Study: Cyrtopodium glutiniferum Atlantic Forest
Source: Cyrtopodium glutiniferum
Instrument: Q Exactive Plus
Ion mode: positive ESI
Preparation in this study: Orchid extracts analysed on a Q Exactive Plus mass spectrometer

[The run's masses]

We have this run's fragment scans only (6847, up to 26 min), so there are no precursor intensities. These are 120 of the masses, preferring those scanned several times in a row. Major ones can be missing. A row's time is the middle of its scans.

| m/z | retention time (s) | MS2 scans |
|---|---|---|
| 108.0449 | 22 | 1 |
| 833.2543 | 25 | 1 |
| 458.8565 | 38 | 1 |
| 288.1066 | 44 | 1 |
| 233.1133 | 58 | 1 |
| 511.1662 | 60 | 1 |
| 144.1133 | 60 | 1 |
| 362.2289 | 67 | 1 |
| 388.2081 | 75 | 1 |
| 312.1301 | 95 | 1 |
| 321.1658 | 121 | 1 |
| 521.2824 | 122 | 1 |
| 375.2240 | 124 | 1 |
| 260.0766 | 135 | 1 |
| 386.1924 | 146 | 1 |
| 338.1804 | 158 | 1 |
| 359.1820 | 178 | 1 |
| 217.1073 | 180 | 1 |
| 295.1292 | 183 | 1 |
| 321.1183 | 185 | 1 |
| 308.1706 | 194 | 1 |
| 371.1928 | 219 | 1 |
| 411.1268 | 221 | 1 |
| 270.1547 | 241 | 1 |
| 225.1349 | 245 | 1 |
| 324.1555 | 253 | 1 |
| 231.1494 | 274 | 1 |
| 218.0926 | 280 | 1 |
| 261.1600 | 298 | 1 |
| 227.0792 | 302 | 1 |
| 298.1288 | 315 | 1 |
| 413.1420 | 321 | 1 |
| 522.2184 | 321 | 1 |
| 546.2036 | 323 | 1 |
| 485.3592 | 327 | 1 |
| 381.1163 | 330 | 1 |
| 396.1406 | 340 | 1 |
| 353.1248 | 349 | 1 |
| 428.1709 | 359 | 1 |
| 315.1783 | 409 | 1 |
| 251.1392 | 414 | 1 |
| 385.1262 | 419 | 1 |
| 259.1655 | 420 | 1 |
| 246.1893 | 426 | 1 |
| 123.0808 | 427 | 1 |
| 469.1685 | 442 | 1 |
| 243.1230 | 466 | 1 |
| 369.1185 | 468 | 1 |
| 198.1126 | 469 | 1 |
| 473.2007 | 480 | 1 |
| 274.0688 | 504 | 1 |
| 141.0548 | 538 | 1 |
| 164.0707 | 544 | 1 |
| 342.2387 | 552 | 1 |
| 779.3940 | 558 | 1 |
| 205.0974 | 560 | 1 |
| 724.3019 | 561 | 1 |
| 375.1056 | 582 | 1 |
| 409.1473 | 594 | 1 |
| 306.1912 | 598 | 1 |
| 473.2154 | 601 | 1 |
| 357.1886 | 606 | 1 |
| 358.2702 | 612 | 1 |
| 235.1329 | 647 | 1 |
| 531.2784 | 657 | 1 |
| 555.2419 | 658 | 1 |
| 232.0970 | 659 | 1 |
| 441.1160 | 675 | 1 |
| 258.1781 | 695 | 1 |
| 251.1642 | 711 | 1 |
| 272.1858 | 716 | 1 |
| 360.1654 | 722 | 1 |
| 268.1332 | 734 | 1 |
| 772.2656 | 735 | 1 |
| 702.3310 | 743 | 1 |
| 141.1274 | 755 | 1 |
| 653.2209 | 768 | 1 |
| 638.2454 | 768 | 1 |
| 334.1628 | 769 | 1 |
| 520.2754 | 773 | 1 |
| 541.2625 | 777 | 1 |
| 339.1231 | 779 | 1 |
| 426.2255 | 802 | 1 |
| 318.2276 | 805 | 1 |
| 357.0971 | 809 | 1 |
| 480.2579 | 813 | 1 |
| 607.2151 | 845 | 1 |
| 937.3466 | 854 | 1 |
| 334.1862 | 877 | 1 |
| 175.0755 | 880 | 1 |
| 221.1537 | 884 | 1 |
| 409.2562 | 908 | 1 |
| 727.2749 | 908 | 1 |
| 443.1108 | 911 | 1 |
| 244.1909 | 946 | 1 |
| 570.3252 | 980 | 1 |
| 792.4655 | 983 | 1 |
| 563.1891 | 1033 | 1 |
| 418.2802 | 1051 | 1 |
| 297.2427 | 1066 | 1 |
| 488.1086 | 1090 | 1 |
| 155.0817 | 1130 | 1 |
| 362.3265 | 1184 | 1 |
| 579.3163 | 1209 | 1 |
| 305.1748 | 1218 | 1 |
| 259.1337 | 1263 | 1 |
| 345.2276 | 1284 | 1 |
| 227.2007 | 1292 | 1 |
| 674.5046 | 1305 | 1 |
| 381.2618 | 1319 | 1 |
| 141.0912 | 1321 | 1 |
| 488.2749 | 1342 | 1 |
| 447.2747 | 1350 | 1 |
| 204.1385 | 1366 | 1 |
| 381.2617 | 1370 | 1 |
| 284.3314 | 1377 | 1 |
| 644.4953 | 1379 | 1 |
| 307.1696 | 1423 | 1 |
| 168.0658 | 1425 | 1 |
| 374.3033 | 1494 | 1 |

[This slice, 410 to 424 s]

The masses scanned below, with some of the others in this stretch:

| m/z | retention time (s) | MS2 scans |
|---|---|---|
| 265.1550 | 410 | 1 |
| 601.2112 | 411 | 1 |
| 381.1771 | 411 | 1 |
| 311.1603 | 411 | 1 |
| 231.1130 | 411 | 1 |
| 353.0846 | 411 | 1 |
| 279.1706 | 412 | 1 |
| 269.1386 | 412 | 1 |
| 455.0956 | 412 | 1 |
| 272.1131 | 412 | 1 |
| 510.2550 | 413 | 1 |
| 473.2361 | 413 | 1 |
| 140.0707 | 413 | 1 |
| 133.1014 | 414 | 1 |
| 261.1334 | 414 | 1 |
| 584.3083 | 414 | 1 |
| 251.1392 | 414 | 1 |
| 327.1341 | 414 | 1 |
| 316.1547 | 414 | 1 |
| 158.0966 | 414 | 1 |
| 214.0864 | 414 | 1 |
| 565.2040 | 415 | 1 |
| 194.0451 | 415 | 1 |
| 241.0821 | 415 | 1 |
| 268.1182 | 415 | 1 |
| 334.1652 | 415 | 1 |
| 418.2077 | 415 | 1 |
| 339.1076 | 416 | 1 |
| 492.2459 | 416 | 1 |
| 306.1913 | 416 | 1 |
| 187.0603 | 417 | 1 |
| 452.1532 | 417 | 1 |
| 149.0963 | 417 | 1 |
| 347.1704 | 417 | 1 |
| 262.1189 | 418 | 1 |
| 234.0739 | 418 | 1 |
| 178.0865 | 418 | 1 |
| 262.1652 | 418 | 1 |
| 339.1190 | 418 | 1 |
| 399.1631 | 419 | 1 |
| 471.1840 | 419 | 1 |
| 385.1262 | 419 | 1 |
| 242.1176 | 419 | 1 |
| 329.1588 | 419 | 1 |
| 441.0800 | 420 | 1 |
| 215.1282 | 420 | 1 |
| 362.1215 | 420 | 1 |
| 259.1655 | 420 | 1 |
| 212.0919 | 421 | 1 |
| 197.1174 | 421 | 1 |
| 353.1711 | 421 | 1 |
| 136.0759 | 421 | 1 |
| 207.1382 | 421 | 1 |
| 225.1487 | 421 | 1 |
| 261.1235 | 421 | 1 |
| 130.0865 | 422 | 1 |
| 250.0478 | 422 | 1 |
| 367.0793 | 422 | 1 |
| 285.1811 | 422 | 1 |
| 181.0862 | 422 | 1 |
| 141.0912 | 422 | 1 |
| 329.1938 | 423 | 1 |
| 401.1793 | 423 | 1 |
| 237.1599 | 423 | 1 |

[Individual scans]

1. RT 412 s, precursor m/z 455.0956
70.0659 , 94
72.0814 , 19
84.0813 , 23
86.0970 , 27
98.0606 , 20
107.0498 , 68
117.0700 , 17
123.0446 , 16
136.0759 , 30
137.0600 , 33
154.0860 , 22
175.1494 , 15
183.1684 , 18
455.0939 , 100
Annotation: Small ions: 136.0759 C8H10NO+, 123.0446 C7H7O2+, 117.0700 C9H9+, 107.0498 C7H7O+, 98.0606 C5H8NO+, 86.0970 C5H12N+, 84.0813 C5H10N+, 72.0814 C4H10N+, 70.0659 C4H8N+.

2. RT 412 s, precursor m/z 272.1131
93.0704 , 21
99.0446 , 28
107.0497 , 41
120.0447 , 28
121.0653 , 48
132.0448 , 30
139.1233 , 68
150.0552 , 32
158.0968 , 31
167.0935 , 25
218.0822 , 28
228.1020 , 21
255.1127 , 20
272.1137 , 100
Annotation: Composition C12H18NO6+; not identified further. Confidence 1.00.
Peak assignments: 93.0704 = C7H9+; 99.0446 = C5H7O2+; 107.0497 = C7H7O+; 120.0447 = C7H6NO+; 121.0653 = C8H9O+; 132.0448 = C8H6NO+; 150.0552 = C8H8NO2+; 158.0968 = C11H12N+; 218.0822 = C12H12NO3+; 272.1137 = precursor

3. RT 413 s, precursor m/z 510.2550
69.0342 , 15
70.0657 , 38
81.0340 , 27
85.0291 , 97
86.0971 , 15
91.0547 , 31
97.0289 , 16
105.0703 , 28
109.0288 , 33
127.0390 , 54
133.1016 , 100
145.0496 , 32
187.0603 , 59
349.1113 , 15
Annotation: Composition C22H40NO12+; not identified further. Confidence 0.98.
Peak assignments: 69.0342 = C4H5O+; 81.0340 = C5H5O+; 85.0291 = C4H5O2+; 91.0547 = C7H7+; 97.0289 = C5H5O2+; 105.0703 = C8H9+; 109.0288 = C6H5O2+; 127.0390 = C6H7O3+; 133.1016 = C10H13+; 145.0496 = C6H9O4+; 187.0603 = C8H11O5+

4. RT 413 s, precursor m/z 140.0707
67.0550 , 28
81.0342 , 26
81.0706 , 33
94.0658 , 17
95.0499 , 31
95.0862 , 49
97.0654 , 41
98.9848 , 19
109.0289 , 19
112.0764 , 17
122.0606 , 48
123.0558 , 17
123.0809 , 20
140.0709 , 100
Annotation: Composition C7H10NO2+; not identified further. Confidence 0.99.
Peak assignments: 67.0550 = C5H7+; 81.0342 = C5H5O+; 81.0706 = C6H9+; 94.0658 = C6H8N+; 95.0499 = C6H7O+; 97.0654 = C6H9O+; 109.0289 = C6H5O2+; 112.0764 = C6H10NO+; 122.0606 = C7H8NO+; 140.0709 = precursor

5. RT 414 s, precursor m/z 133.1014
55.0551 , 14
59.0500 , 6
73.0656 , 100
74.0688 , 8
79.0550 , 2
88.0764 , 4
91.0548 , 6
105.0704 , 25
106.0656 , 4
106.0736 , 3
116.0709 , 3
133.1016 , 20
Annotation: Composition C10H13+; not identified further. Some main peaks are unassigned, so the spectrum may be mixed.

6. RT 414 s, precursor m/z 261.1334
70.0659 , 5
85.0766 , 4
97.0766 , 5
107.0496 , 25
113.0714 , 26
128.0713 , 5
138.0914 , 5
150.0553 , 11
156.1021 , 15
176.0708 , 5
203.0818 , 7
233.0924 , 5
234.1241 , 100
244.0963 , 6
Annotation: Precursor loses HCN to 234.1241. Small ions: 156.1021 C8H14NO2+, 150.0553 C8H8NO2+, 113.0714 C5H9N2O+, 70.0659 C4H8N+.

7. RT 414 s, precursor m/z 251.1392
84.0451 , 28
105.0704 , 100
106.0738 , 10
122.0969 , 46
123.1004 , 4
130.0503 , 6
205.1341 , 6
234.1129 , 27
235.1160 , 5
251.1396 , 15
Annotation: C13H19N2O3+; most likely C13H18N2O3 as [M+H]+. No structure assigned. Confidence 0.99. Likely class: Carboxylic acids and derivatives.
Candidates for C13H18N2O3 [M+H]+, with the chance of each: 0.23 2-amino-5-oxo-5-(2-phenylethylamino)pentanoic acid, NC(CCC(=O)NCCc1ccccc1)C(=O)O (in silico); 0.77 not listed
Peak assignments: 84.0451 = C4H6NO+; 105.0704 = C8H9+; 122.0969 = C8H12N+; 130.0503 = C5H8NO3+; 205.1341 = C12H17N2O+; 234.1129 = C13H16NO3+; 251.1396 = precursor

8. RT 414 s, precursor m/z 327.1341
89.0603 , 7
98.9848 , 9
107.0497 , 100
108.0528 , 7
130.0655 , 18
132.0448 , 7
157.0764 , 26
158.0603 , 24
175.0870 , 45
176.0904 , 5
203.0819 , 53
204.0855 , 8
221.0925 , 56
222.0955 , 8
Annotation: C18H19N2O4+; most likely C18H18N2O4 as [M+H]+. No structure assigned. Confidence 0.97.
Peak assignments: 107.0497 = C7H7O+; 130.0655 = C9H8N+; 132.0448 = C8H6NO+; 157.0764 = C10H9N2+; 158.0603 = C10H8NO+; 175.0870 = C10H11N2O+; 203.0819 = C11H11N2O2+; 221.0925 = C11H13N2O3+

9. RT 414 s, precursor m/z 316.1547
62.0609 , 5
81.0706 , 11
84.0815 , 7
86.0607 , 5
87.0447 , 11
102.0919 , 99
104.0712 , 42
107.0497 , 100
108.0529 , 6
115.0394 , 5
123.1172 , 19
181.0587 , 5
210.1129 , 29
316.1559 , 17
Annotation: Composition C18H22NO4+; not identified further. Confidence 0.99.
Peak assignments: 62.0609 = C2H8NO+; 81.0706 = C6H9+; 84.0815 = C5H10N+; 86.0607 = C4H8NO+; 87.0447 = C4H7O2+; 102.0919 = C5H12NO+; 104.0712 = C4H10NO2+; 107.0497 = C7H7O+; 115.0394 = C5H7O3+; 123.1172 = C9H15+; 210.1129 = C11H16NO3+; 316.1559 = precursor

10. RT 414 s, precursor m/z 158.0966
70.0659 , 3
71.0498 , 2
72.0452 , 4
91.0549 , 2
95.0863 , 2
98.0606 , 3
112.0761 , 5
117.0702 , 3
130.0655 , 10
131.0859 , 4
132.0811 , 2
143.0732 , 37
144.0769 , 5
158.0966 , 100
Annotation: Composition C11H12N+; not identified further. Possibly formed in the source. Confidence 0.94.
Peak assignments: 70.0659 = C4H8N+; 91.0549 = C7H7+; 117.0702 = C9H9+; 130.0655 = C9H8N+; 131.0859 = C10H11+; 132.0811 = C9H10N+; 143.0732 = C10H9N+•; 158.0966 = precursor

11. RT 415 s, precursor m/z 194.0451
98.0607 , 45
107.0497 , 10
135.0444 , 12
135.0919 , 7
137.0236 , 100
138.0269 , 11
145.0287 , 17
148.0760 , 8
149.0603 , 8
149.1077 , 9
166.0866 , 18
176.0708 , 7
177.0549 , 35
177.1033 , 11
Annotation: Ion formula probably C9H8NO4+.

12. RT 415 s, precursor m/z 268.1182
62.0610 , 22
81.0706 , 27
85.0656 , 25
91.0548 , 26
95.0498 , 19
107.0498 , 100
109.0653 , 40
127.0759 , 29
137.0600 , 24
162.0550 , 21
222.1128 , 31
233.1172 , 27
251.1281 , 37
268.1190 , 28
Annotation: C13H18NO5+; most likely C13H17NO5 as [M+H]+. No structure assigned. Confidence 0.75.
Peak assignments: 62.0610 = C2H8NO+; 81.0706 = C6H9+; 85.0656 = C5H9O+; 91.0548 = C7H7+; 95.0498 = C6H7O+; 107.0498 = C7H7O+; 109.0653 = C7H9O+; 127.0759 = C7H11O2+; 137.0600 = C8H9O2+; 162.0550 = C9H8NO2+; 222.1128 = C12H16NO3+; 268.1190 = precursor

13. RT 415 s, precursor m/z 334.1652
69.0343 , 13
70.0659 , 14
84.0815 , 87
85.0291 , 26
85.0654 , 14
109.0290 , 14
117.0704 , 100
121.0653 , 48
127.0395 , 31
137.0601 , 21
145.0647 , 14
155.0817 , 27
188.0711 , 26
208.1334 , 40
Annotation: Composition C18H24NO5+; not identified further. Confidence 0.99.
Peak assignments: 69.0343 = C4H5O+; 70.0659 = C4H8N+; 84.0815 = C5H10N+; 85.0291 = C4H5O2+; 85.0654 = C5H9O+; 109.0290 = C6H5O2+; 117.0704 = C9H9+; 121.0653 = C8H9O+; 127.0395 = C6H7O3+; 137.0601 = C8H9O2+; 145.0647 = C10H9O+; 188.0711 = C11H10NO2+; 208.1334 = C12H18NO2+

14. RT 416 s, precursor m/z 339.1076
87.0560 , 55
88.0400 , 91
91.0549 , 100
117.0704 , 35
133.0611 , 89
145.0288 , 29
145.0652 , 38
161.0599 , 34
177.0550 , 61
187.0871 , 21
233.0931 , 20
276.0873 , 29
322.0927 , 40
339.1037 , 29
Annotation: Precursor loses C6H10O5 to 177.0550. Small ions: 145.0652 C10H9O+, 117.0704 C9H9+, 91.0549 C7H7+, 88.0400 C3H6NO2+, 87.0560 C3H7N2O+.

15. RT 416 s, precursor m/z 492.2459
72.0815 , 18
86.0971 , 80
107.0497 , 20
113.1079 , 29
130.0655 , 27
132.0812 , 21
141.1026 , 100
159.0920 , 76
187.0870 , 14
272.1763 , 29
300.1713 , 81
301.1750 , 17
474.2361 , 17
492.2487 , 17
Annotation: C23H34N5O7+; most likely C23H33N5O7 as [M+H]+. No structure assigned. Confidence 1.00. Likely class: Polypeptides.
Candidates for C23H33N5O7 [M+H]+, with the chance of each: 0.17 CCC(C)C(N)C(=O)NC(Cc1c[nH]c2ccccc12)C(=O)NC(CO)C(=O)NC(CO)C(=O)O (in silico); 0.83 not listed
Peak assignments: 72.0815 = C4H10N+; 86.0971 = C5H12N+; 107.0497 = C7H7O+; 113.1079 = C6H13N2+; 130.0655 = C9H8N+; 132.0812 = C9H10N+; 141.1026 = C7H13N2O+; 159.0920 = C10H11N2+; 187.0870 = C11H11N2O+; 272.1763 = C16H22N3O+; 300.1713 = C17H22N3O2+; 474.2361 = C23H32N5O6+; 492.2487 = precursor

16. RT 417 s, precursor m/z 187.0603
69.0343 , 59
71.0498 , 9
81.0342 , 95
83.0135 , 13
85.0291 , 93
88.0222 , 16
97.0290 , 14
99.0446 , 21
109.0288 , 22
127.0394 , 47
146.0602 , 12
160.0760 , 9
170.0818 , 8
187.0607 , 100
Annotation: Composition C8H11O5+; not identified further. Confidence 1.00.
Candidates, with the chance of each: 0.15 CC(=O)OC1C2OCC(O2)C(O)C1O as [M+H-H2O]+; 0.12 CC(=O)OC1C(O)C2COC(O2)C1O as [M+H-H2O]+; 0.03 CC(=O)OC1C2OCC(O2)C2OC21 as [M+H]+; 0.70 not listed
Peak assignments: 69.0343 = C4H5O+; 71.0498 = C4H7O+; 81.0342 = C5H5O+; 83.0135 = C4H3O2+; 85.0291 = C4H5O2+; 97.0290 = C5H5O2+; 99.0446 = C5H7O2+; 109.0288 = C6H5O2+; 127.0394 = C6H7O3+; 187.0607 = precursor

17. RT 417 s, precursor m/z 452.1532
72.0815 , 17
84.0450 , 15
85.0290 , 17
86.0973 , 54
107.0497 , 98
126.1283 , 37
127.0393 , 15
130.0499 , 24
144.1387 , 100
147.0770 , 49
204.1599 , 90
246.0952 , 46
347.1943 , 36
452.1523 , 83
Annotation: Small ions: 147.0770 C5H11N2O3+, 144.1387 C8H18NO+, 127.0393 C6H7O3+, 126.1283 C8H16N+, 107.0497 C7H7O+, 86.0973 C5H12N+, 85.0290 C4H5O2+, 84.0450 C4H6NO+, 72.0815 C4H10N+. Candidate ion formulas, none certain: C17H22N7O8+ 0.24.

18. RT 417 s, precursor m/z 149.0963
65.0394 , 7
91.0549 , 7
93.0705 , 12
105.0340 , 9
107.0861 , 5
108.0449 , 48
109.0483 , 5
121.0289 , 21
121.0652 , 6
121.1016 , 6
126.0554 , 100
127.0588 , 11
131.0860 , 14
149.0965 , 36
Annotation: Composition C10H13O+; not identified further. Some main peaks are unassigned, so the spectrum may be mixed.

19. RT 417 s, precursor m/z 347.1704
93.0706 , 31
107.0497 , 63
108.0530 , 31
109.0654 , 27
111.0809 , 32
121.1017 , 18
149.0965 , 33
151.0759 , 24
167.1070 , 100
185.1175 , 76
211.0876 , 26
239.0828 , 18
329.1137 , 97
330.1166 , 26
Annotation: C16H27O8+; most likely C16H26O8 as [M+H]+. No structure assigned. Confidence 0.93.
Peak assignments: 93.0706 = C7H9+; 107.0497 = C7H7O+; 109.0654 = C7H9O+; 111.0809 = C7H11O+; 121.1017 = C9H13+; 149.0965 = C10H13O+; 151.0759 = C9H11O2+; 167.1070 = C10H15O2+; 185.1175 = C10H17O3+

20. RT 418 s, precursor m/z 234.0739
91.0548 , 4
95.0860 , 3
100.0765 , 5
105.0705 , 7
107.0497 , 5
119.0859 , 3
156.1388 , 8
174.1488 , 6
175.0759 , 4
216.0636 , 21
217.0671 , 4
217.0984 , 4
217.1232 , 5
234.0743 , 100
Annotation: C10H13NNaO4+; most likely C10H13NO4 as [M+Na]+. No structure assigned. Confidence 0.94.
Peak assignments: 91.0548 = C7H7+; 95.0860 = C7H11+; 100.0765 = C5H10NO+; 105.0705 = C8H9+; 107.0497 = C7H7O+; 119.0859 = C9H11+; 216.0636 = C10H11NNaO3+; 234.0743 = precursor

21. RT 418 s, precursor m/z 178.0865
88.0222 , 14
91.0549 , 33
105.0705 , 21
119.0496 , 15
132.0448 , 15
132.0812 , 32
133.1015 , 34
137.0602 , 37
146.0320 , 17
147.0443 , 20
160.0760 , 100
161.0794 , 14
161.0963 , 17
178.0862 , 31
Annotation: Composition C10H12NO2+; not identified further. Confidence 0.99.
Peak assignments: 91.0549 = C7H7+; 105.0705 = C8H9+; 119.0496 = C8H7O+; 132.0448 = C8H6NO+; 132.0812 = C9H10N+; 137.0602 = C8H9O2+; 147.0443 = C9H7O2+; 160.0760 = C10H10NO+; 178.0862 = precursor

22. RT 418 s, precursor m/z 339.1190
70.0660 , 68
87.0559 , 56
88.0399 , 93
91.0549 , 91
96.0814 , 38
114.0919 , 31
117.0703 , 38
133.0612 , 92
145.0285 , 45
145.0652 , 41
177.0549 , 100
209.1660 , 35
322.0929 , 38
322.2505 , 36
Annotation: C15H19N2O7+; most likely C15H18N2O7 as [M+H]+. No structure assigned. Confidence 0.84.
Peak assignments: 70.0660 = C4H8N+; 87.0559 = C3H7N2O+; 88.0399 = C3H6NO2+; 91.0549 = C7H7+; 96.0814 = C6H10N+; 114.0919 = C6H12NO+; 117.0703 = C9H9+; 133.0612 = C4H9N2O3+; 145.0285 = C9H5O2+; 145.0652 = C10H9O+; 177.0549 = C10H9O3+; 322.0929 = C15H16NO7+

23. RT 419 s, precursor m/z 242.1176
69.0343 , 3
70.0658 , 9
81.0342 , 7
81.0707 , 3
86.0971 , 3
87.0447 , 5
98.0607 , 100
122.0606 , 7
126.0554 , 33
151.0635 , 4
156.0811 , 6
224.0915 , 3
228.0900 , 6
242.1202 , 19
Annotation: Ion formula probably C15H16NO2+. Another ion of the same compound would help confirm this. Confidence 0.59.
Peak assignments: 70.0658 = C4H8N+; 81.0342 = C5H5O+; 87.0447 = C4H7O2+; 98.0607 = C5H8NO+; 122.0606 = C7H8NO+; 126.0554 = C6H8NO2+; 156.0811 = C11H10N+; 242.1202 = precursor

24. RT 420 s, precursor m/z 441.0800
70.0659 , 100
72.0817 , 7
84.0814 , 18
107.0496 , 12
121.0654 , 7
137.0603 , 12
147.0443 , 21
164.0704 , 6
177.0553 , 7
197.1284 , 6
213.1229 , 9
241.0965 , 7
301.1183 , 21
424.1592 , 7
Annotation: Small ions: 137.0603 C8H9O2+, 121.0654 C8H9O+, 107.0496 C7H7O+, 84.0814 C5H10N+.

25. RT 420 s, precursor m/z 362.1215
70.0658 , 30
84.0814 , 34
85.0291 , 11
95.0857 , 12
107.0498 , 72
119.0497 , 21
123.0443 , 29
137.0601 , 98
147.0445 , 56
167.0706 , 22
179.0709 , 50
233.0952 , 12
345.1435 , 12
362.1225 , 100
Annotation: Ion formula probably C16H21NNaO7+. Another ion of the same compound would help confirm this. Confidence 0.67.
Peak assignments: 70.0658 = C4H8N+; 84.0814 = C5H10N+; 85.0291 = C4H5O2+; 95.0857 = C7H11+; 107.0498 = C7H7O+; 119.0497 = C8H7O+; 123.0443 = C7H7O2+; 137.0601 = C8H9O2+; 147.0445 = C9H7O2+; 167.0706 = C9H11O3+; 179.0709 = C10H11O3+; 362.1225 = precursor

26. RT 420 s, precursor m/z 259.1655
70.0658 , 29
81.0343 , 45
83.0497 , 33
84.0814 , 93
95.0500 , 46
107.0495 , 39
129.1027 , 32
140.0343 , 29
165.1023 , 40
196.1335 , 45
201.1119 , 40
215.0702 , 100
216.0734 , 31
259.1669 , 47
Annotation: Ion formula probably C12H23N2O4+. Confidence 0.82.
Peak assignments: 70.0658 = C4H8N+; 81.0343 = C5H5O+; 83.0497 = C5H7O+; 84.0814 = C5H10N+; 95.0500 = C6H7O+; 107.0495 = C7H7O+; 129.1027 = C6H13N2O+; 140.0343 = C6H6NO3+; 165.1023 = C9H13N2O+; 196.1335 = C11H18NO2+; 259.1669 = precursor

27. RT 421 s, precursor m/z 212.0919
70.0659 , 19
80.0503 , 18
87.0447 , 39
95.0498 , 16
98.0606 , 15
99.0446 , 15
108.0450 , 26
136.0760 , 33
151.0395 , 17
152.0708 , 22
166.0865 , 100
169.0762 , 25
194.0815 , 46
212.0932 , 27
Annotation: C10H14NO4+; most likely C10H13NO4 as [M+H]+. No structure assigned. Confidence 0.84.
Candidates for C10H13NO4 [M+H]+, with the chance of each: 0.19 4-[2-formyl-5-(hydroxymethyl)pyrrol-1-yl]butanoic acid, O=Cc1ccc(CO)n1CCCC(=O)O; 0.06 Makomotine D, COC(=O)C(C)n1c(C=O)ccc1CO; 0.04 2-[2-formyl-5-(hydroxymethyl)pyrrol-1-yl]butanoic acid, CCC(C(=O)O)n1c(C=O)ccc1CO; 0.71 not listed
Peak assignments: 70.0659 = C4H8N+; 80.0503 = C5H6N+; 87.0447 = C4H7O2+; 95.0498 = C6H7O+; 98.0606 = C5H8NO+; 99.0446 = C5H7O2+; 108.0450 = C6H6NO+; 136.0760 = C8H10NO+; 151.0395 = C8H7O3+; 152.0708 = C8H10NO2+; 166.0865 = C9H12NO2+; 194.0815 = C10H12NO3+; 212.0932 = precursor

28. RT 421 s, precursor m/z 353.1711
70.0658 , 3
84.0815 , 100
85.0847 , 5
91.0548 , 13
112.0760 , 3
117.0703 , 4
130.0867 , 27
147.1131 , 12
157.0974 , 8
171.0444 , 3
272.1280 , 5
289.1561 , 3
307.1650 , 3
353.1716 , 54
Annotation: C17H25N2O6+; most likely C17H24N2O6 as [M+H]+. No structure assigned. Confidence 0.99.
Peak assignments: 84.0815 = C5H10N+; 91.0548 = C7H7+; 117.0703 = C9H9+; 130.0867 = C6H12NO2+; 147.1131 = C6H15N2O2+; 157.0974 = C7H13N2O2+; 353.1716 = precursor

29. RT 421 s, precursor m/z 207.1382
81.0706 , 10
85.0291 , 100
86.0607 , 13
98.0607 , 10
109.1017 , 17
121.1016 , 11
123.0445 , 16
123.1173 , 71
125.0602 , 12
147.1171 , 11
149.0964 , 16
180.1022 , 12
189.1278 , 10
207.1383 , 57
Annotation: Composition C13H19O2+; not identified further. Confidence 1.00.
Peak assignments: 81.0706 = C6H9+; 85.0291 = C4H5O2+; 109.1017 = C8H13+; 121.1016 = C9H13+; 123.0445 = C7H7O2+; 123.1173 = C9H15+; 125.0602 = C7H9O2+; 147.1171 = C11H15+; 149.0964 = C10H13O+; 189.1278 = C13H17O+; 207.1383 = precursor

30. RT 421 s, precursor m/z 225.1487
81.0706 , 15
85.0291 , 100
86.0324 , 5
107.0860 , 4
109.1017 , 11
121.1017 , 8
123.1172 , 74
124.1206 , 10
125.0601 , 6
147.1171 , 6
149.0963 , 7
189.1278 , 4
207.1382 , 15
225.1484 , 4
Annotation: Composition C13H21O3+; not identified further. Confidence 1.00.
Peak assignments: 81.0706 = C6H9+; 85.0291 = C4H5O2+; 107.0860 = C8H11+; 109.1017 = C8H13+; 121.1017 = C9H13+; 123.1172 = C9H15+; 125.0601 = C7H9O2+; 147.1171 = C11H15+; 149.0963 = C10H13O+; 189.1278 = C13H17O+; 207.1382 = C13H19O2+; 225.1484 = precursor

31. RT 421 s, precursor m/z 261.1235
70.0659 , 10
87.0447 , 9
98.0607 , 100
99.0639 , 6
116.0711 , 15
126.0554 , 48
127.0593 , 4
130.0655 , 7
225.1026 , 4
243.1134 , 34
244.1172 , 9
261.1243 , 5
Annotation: Composition C14H17N2O3+; not identified further. Confidence 1.00.
Peak assignments: 70.0659 = C4H8N+; 87.0447 = C4H7O2+; 98.0607 = C5H8NO+; 116.0711 = C5H10NO2+; 126.0554 = C6H8NO2+; 130.0655 = C9H8N+; 225.1026 = C14H13N2O+; 243.1134 = C14H15N2O2+; 261.1243 = precursor

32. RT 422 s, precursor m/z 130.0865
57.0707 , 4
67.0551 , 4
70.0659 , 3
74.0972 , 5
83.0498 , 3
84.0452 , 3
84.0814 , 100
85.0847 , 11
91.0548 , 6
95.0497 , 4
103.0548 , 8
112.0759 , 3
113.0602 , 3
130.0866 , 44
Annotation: Composition C6H12NO2+; not identified further. Confidence 1.00.
Peak assignments: 74.0972 = C4H12N+; 84.0814 = C5H10N+; 130.0866 = precursor

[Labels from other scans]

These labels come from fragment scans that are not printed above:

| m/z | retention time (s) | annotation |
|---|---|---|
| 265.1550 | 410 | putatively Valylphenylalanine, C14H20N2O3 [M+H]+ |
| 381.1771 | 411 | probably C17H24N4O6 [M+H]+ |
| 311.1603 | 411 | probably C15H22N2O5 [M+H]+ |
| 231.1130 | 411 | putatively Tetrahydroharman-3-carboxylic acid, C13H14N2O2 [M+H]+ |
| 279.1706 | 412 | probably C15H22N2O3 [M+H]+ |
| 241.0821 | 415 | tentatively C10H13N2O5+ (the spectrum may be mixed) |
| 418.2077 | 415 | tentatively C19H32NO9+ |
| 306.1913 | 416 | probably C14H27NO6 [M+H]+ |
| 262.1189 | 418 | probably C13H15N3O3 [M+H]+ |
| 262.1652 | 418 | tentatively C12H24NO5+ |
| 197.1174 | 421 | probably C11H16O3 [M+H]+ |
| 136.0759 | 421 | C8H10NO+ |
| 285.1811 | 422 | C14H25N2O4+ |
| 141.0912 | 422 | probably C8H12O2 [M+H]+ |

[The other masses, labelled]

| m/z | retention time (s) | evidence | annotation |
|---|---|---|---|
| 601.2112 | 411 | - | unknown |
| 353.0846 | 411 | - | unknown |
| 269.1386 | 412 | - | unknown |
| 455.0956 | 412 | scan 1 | unknown |
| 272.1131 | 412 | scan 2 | C12H18NO6+ |
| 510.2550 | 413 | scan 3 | C22H40NO12+ |
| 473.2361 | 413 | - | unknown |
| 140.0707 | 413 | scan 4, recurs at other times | C7H10NO2+ (perhaps background, or a peak's tail) |
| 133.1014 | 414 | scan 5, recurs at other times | probably C10H13+ (the spectrum may be mixed) (perhaps background, or a peak's tail) |
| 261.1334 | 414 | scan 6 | unknown |
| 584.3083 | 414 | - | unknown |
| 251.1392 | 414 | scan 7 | probably C13H18N2O3 [M+H]+ |
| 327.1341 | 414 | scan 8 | probably C18H18N2O4 [M+H]+ |
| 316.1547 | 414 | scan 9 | C18H22NO4+ |
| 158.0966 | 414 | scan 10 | C11H12N+ |
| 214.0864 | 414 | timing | probably [M+H-NH3]+ of the molecule that gives 231.1130 (putatively Tetrahydroharman-3-carboxylic acid) |
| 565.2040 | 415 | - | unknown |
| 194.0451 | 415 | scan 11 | tentatively C9H8NO4+ |
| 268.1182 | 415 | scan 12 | probably C13H17NO5 [M+H]+ |
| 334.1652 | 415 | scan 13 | C18H24NO5+ |
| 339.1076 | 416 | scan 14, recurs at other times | unknown (perhaps background, or a peak's tail) |
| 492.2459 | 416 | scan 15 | probably C23H33N5O7 [M+H]+ |
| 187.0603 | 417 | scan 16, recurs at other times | C8H11O5+ (perhaps background, or a peak's tail) |
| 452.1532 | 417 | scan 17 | unknown |
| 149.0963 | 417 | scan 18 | probably C10H13O+ (the spectrum may be mixed) |
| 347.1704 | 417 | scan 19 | probably C16H26O8 [M+H]+ |
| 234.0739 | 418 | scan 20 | probably C10H13NO4 [M+Na]+ |
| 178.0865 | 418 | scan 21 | C10H12NO2+ |
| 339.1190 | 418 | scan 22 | probably C15H18N2O7 [M+H]+ |
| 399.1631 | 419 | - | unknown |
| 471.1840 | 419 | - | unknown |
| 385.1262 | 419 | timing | probably [M+K]+ of the molecule that gives 347.1704 (C16H26O8) |
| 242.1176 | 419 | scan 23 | tentatively C15H16NO2+ |
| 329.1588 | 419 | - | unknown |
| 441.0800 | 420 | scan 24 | unknown |
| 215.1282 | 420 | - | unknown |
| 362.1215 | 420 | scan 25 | tentatively C16H21NNaO7+ |
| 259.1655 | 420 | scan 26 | tentatively C12H23N2O4+ |
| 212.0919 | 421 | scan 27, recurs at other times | probably C10H13NO4 [M+H]+ (perhaps background, or a peak's tail) |
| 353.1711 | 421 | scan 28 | probably C17H24N2O6 [M+H]+ |
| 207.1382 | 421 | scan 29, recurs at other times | C13H19O2+ (perhaps background, or a peak's tail) |
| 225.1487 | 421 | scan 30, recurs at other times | C13H21O3+ (perhaps background, or a peak's tail) |
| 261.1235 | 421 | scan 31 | C14H17N2O3+ |
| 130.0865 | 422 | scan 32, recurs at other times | C6H12NO2+ (perhaps background, or a peak's tail) |
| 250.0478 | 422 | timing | probably [M+K]+ of the molecule that gives 234.0739 (C10H13NO4) |
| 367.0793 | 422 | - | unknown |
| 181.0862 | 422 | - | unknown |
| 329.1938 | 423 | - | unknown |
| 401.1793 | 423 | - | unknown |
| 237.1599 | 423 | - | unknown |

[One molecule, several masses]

- At 411 s, 2 masses probably come from one molecule, putatively Tetrahydroharman-3-carboxylic acid (C13H14N2O2): 231.1130 [M+H]+ and 214.0864 [M+H-NH3]+.
- At 417 s, 2 masses probably come from one molecule, C16H26O8: 347.1704 [M+H]+ and 385.1262 [M+K]+.
- At 418 s, 2 masses probably come from one molecule, C10H13NO4: 234.0739 [M+Na]+ and 250.0478 [M+K]+.